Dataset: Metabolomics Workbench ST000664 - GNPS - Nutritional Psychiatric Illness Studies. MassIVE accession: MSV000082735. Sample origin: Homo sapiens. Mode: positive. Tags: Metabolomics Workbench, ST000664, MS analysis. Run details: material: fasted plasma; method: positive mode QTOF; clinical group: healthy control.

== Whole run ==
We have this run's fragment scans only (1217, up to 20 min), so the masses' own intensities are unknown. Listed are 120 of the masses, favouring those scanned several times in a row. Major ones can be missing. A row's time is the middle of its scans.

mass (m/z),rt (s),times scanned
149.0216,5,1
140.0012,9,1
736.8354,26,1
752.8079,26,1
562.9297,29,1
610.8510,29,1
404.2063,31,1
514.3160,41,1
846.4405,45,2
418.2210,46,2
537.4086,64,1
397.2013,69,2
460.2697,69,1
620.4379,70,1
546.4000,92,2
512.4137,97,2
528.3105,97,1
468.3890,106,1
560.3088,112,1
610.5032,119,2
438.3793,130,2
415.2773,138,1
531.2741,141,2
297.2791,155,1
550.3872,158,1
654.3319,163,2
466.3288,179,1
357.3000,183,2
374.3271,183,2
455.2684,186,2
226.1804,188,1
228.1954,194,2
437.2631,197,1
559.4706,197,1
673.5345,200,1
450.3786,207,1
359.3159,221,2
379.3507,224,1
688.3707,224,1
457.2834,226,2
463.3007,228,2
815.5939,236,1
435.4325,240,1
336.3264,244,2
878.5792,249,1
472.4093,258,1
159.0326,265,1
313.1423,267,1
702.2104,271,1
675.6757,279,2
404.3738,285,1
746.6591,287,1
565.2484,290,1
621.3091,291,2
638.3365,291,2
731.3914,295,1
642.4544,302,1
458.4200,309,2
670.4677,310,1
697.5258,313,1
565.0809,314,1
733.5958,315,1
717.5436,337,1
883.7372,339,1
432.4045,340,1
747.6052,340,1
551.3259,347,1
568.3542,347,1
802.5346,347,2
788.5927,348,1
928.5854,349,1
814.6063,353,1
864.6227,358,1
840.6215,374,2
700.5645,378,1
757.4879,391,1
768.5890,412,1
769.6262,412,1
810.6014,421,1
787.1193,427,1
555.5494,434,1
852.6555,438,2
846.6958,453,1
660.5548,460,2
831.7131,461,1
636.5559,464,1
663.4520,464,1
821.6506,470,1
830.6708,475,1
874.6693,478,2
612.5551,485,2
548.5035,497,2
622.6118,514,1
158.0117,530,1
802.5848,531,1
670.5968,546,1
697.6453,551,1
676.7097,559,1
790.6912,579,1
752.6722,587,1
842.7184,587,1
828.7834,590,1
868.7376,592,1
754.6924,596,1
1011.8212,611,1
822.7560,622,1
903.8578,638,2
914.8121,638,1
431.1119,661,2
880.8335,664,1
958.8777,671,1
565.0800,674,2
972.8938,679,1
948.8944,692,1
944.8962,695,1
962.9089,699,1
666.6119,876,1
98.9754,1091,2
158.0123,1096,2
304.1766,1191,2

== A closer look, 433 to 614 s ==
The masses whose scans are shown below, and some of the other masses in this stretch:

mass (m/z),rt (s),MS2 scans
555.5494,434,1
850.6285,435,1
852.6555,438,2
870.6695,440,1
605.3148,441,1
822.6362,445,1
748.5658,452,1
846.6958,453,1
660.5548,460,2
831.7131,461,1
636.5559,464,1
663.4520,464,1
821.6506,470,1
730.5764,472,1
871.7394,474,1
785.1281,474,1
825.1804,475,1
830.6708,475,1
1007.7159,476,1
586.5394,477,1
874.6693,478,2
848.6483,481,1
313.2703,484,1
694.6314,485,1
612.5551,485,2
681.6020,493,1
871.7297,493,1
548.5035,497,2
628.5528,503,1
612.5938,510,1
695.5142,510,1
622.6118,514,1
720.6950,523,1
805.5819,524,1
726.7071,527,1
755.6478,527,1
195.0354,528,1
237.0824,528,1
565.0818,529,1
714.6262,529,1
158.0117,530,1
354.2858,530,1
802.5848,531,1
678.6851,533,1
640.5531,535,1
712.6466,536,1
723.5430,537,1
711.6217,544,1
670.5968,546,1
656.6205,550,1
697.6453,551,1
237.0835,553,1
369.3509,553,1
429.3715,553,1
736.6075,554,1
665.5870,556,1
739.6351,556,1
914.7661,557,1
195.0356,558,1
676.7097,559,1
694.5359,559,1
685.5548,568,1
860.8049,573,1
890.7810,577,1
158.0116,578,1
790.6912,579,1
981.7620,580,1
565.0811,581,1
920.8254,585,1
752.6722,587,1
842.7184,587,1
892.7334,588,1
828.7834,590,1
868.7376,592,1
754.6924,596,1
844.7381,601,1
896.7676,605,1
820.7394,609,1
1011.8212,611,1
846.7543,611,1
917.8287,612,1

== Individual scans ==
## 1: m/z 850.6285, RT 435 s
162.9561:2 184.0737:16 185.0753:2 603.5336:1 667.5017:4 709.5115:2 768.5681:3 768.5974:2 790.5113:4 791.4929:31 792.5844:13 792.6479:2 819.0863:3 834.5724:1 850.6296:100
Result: Ion formula probably C49H89NO8P+.

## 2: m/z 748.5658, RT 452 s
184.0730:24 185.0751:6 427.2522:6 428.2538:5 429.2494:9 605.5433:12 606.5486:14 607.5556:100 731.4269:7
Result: Ion formula probably C41H81NO8P+. The selected precursor is its M+2 isotope peak. Estimated probability 0.77.

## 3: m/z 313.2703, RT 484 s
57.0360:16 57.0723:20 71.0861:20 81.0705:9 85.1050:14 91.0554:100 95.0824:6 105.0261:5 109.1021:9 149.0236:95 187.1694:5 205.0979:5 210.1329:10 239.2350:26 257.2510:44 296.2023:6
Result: Small ions: 109.1021 C8H13+, 91.0554 C7H7+, 81.0705 C6H9+, 71.0861 C5H11+.

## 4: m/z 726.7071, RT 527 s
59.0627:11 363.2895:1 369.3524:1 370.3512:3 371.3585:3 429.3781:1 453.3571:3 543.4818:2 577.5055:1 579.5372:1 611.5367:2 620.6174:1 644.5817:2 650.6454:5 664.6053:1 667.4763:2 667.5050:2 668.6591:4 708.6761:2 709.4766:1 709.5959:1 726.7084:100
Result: Ion formula probably C49H92NO2+. A better scan would help confirm this.

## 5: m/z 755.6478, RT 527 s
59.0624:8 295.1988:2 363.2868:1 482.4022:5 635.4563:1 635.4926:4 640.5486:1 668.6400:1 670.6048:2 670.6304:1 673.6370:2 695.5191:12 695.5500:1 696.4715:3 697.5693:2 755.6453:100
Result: Ion formula probably C44H87N2O7+. Another ion of the same compound would help confirm this.

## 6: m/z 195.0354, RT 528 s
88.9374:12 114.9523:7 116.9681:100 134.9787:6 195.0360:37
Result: Reads as inorganic or metal-containing ion. Estimated probability 0.80.

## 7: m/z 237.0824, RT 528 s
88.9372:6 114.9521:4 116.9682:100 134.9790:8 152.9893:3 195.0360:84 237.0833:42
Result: Reads as inorganic or metal-containing ion. Estimated probability 0.93.

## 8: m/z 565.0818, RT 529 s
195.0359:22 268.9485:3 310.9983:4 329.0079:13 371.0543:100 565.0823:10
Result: Candidate ion formulas, none certain: C27H22N2O8PS+ 0.13.

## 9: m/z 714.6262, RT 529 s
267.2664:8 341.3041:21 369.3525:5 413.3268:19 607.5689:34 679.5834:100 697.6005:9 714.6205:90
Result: Ion formula probably C42H84NO7+.
Peak formulas, by exact mass: 267.2664 C18H35O+ | 341.3041 C21H41O3+ | 369.3525 C27H45+ | 413.3268 C24H45O5+ | 607.5689 C39H75O4+ | 679.5834 C42H79O6+ loss of H2O + NH3 | 697.6005 C42H81O7+ loss of NH3 | 714.6205 C42H84NO7+ precursor

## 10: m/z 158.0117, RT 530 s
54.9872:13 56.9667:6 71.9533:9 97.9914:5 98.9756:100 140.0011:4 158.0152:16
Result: Reads as inorganic or metal-containing ion. Estimated probability 0.80.

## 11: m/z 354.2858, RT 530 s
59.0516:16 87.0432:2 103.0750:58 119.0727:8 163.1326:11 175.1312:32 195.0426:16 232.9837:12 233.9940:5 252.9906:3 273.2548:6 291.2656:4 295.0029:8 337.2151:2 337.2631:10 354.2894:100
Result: Small ions: 163.1326 C8H19O3+.

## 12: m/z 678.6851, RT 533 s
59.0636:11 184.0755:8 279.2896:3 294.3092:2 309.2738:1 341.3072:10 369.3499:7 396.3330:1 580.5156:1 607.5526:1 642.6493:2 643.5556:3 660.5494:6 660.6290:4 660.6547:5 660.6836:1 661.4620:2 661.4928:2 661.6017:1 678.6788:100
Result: Reads as inorganic or metal-containing ion. A better scan would help confirm this. Estimated probability 0.78.

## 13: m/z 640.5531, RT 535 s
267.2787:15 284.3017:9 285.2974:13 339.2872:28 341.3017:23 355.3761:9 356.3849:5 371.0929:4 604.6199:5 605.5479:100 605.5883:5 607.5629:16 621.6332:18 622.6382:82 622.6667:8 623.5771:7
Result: Reads as inorganic or metal-containing ion. Estimated probability 0.80.

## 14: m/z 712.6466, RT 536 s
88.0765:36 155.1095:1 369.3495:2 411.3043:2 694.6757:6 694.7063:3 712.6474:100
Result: Ion formula probably C43H86NO6+. Estimated probability 0.73.
Peak formulas, by exact mass: 88.0765 C4H10NO+ | 369.3495 C27H45+ | 712.6474 C43H86NO6+ precursor

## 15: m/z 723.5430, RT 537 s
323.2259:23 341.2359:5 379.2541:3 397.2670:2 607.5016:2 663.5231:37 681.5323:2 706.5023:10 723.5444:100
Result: Precursor loses C2H4O2 to 663.5231. Candidate ion formulas, none certain: C39H81O7P2+ 0.17; C41H76N2O6P+ 0.15.

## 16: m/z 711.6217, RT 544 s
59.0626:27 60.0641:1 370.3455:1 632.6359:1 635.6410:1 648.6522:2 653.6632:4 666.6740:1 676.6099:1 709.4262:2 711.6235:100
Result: Ion formula probably C42H83N2O6+. Another ion of the same compound would help confirm this.

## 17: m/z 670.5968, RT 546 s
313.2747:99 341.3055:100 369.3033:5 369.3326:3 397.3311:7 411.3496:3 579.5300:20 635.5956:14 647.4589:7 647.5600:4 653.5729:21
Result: Ion formula probably C40H80NO6+.
Peak formulas, by exact mass: 313.2747 C19H37O3+ | 341.3055 C21H41O3+ | 397.3311 C24H45O4+ | 579.5300 C37H71O4+ loss of C3H9NO2 | 653.5729 C40H77O6+ loss of NH3

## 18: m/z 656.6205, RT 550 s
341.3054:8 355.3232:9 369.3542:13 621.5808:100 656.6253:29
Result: Ion formula probably C40H82NO5+.
Peak formulas, by exact mass: 341.3054 C21H41O3+ | 621.5808 C40H77O4+ loss of H2O + NH3 | 656.6253 C40H82NO5+ precursor

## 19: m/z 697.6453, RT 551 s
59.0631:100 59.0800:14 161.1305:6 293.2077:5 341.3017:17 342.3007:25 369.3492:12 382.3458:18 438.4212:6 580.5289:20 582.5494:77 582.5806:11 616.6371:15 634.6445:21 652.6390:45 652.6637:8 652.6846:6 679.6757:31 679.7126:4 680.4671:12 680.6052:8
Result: Ion formula probably C42H85N2O5+. Another ion of the same compound would help confirm this.

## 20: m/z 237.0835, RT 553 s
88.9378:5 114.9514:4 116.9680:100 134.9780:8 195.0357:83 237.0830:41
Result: Reads as inorganic or metal-containing ion. Estimated probability 0.93.

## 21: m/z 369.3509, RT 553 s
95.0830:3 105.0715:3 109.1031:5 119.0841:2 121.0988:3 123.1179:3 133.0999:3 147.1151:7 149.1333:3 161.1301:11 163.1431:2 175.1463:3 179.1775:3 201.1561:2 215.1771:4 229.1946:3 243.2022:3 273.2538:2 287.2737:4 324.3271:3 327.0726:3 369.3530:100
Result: Small ions: 163.1431 C7H19N2O2+, 149.1333 C11H17+, 123.1179 C9H15+.

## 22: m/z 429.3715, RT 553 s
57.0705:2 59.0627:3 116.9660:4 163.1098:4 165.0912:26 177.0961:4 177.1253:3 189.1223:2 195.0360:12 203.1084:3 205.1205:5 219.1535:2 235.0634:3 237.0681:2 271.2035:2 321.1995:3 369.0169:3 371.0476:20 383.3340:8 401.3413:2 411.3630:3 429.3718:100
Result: Composition C29H49O2+; not identified further. A better scan would help confirm this.

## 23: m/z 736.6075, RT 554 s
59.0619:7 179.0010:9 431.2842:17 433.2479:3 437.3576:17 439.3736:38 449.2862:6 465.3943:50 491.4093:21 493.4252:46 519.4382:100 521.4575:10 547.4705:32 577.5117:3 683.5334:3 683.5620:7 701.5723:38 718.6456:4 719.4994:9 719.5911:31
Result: Ion formula probably C44H82NO7+. Estimated probability 0.67.
Peak formulas, by exact mass: 465.3943 C29H53O4+ | 491.4093 C31H55O4+ | 493.4252 C31H57O4+ | 519.4382 C33H59O4+ | 521.4575 C33H61O4+ | 547.4705 C35H63O4+ | 683.5620 C44H75O5+ loss of 2 H2O + NH3 | 701.5723 C44H77O6+ loss of H2O + NH3

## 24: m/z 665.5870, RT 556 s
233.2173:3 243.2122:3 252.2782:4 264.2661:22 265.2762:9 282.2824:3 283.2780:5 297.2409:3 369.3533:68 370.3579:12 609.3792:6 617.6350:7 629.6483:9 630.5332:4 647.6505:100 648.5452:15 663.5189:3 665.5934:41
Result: Ion formula probably C45H77O3+. This spectrum alone may not be enough to confirm it.

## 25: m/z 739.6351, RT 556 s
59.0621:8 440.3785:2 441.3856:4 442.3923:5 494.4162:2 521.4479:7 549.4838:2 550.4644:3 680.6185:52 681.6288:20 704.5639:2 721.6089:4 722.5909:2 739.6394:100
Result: Candidate ion formulas, none certain: C47H83N2O4+ 0.12.

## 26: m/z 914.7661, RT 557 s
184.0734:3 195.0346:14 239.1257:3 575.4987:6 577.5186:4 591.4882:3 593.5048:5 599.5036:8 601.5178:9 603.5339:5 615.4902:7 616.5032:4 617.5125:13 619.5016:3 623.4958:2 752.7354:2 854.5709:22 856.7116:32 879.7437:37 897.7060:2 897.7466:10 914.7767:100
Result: Ion formula probably C57H102NO7+. The selected precursor is its M+2 isotope peak.

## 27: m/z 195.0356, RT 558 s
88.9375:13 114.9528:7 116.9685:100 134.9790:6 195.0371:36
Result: Reads as inorganic or metal-containing ion. Estimated probability 0.80.

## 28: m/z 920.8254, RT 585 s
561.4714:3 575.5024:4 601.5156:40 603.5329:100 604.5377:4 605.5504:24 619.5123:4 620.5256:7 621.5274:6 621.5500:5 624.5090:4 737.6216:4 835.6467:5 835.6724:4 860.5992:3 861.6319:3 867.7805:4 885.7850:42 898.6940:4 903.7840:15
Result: Ion formula probably C57H110NO7+.
Peak formulas, by exact mass: 575.5024 C37H67O4+ | 603.5329 C39H71O4+ | 605.5504 C39H73O4+ | 620.5256 C38H70NO5+ | 621.5500 C39H73O5+ | 885.7850 C57H105O6+ loss of H2O + NH3

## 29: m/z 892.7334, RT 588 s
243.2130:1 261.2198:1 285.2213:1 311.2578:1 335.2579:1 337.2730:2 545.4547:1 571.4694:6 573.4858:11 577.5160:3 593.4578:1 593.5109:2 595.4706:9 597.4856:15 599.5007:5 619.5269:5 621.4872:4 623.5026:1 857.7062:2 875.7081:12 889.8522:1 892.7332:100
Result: [M+NH4]+ of TG 54:8, C57H94O6 (rule-based lipid annotation).
Peak formulas, by exact mass: 261.2198 C18H29O+ | 285.2213 C20H29O+ | 311.2578 C19H35O3+ | 335.2579 C21H35O3+ | 337.2730 C21H37O3+ | 545.4547 C35H61O4+ | 571.4694 C37H63O4+ | 573.4858 C37H65O4+ | 577.5160 C37H69O4+ | 593.4578 C39H61O4+ | 593.5109 C37H69O5+ | 595.4706 C39H63O4+ | 597.4856 C39H65O4+ | 599.5007 C39H67O4+ | 619.5269 C39H71O5+ | 621.4872 C41H65O4+ | 623.5026 C41H67O4+ | 857.7062 C57H93O5+ loss of H2O + NH3 | 875.7081 C57H95O6+ loss of NH3 | 892.7332 C57H98NO6+ precursor

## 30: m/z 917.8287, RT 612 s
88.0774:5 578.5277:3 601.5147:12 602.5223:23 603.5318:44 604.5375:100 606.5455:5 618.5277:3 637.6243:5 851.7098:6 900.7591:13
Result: Ion formula probably C57H109N2O6+. Another ion of the same compound would help confirm this. Estimated probability 0.69.
Peak formulas, by exact mass: 606.5455 C38H72NO4+

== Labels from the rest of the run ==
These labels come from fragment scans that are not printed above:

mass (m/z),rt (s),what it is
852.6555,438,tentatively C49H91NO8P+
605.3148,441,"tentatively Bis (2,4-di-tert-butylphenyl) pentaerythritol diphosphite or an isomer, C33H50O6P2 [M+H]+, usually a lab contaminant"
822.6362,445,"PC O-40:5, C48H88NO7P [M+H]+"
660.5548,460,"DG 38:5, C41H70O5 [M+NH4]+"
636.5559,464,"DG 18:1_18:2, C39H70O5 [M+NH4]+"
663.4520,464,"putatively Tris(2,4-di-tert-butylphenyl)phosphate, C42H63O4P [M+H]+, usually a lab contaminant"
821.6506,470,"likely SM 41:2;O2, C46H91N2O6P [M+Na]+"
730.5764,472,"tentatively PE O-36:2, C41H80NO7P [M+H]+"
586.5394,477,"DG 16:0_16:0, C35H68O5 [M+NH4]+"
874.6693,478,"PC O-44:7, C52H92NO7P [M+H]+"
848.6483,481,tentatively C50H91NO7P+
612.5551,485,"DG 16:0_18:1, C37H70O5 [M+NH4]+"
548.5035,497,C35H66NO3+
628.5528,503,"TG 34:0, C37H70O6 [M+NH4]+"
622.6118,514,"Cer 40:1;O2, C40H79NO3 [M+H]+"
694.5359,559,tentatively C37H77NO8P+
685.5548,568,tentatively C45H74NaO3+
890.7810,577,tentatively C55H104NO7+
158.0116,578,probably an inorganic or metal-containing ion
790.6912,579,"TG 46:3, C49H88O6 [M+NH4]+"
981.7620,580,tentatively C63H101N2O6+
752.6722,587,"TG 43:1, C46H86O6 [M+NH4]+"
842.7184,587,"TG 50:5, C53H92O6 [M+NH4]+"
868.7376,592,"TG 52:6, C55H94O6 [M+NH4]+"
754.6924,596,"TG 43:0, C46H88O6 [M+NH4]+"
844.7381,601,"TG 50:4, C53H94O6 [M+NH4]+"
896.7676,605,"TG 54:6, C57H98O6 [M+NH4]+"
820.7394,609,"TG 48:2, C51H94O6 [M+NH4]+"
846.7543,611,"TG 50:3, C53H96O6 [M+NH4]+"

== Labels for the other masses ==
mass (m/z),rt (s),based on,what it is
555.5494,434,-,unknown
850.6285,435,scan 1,tentatively C49H89NO8P+
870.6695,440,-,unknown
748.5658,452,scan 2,perhaps an isotope peak of C41H81NO8P+
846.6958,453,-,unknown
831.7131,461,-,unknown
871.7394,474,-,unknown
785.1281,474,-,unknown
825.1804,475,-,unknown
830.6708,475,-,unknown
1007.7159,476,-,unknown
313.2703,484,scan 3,unknown
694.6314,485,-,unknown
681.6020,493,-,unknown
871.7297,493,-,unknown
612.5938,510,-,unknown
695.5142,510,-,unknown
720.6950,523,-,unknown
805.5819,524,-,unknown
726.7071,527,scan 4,tentatively C49H92NO2+
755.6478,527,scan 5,tentatively C44H87N2O7+
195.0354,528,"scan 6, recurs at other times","probably an inorganic or metal-containing ion (perhaps background, or a peak's tail)"
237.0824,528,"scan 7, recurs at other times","probably an inorganic or metal-containing ion (perhaps background, or a peak's tail)"
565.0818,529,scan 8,unknown
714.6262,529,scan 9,tentatively C42H84NO7+
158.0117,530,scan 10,probably an inorganic or metal-containing ion
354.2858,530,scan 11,unknown
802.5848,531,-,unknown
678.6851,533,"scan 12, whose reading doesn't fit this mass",unknown
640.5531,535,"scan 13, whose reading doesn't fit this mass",unknown
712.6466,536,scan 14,tentatively C43H86NO6+
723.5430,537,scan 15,unknown
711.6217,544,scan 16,tentatively C42H83N2O6+
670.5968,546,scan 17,tentatively C40H80NO6+
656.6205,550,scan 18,tentatively C40H82NO5+
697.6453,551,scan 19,tentatively C42H85N2O5+
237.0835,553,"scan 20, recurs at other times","probably an inorganic or metal-containing ion (perhaps background, or a peak's tail)"
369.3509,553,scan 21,unknown
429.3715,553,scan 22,probably C29H49O2+
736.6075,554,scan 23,tentatively C44H82NO7+
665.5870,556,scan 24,tentatively C45H77O3+
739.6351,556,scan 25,unknown
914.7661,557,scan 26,perhaps an isotope peak of C57H102NO7+
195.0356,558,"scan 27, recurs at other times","probably an inorganic or metal-containing ion (perhaps background, or a peak's tail)"
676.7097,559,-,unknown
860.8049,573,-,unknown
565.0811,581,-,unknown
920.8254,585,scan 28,tentatively C57H110NO7+
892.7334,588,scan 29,"TG 54:8, C57H94O6 [M+NH4]+"
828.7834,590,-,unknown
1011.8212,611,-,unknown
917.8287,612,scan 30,tentatively C57H109N2O6+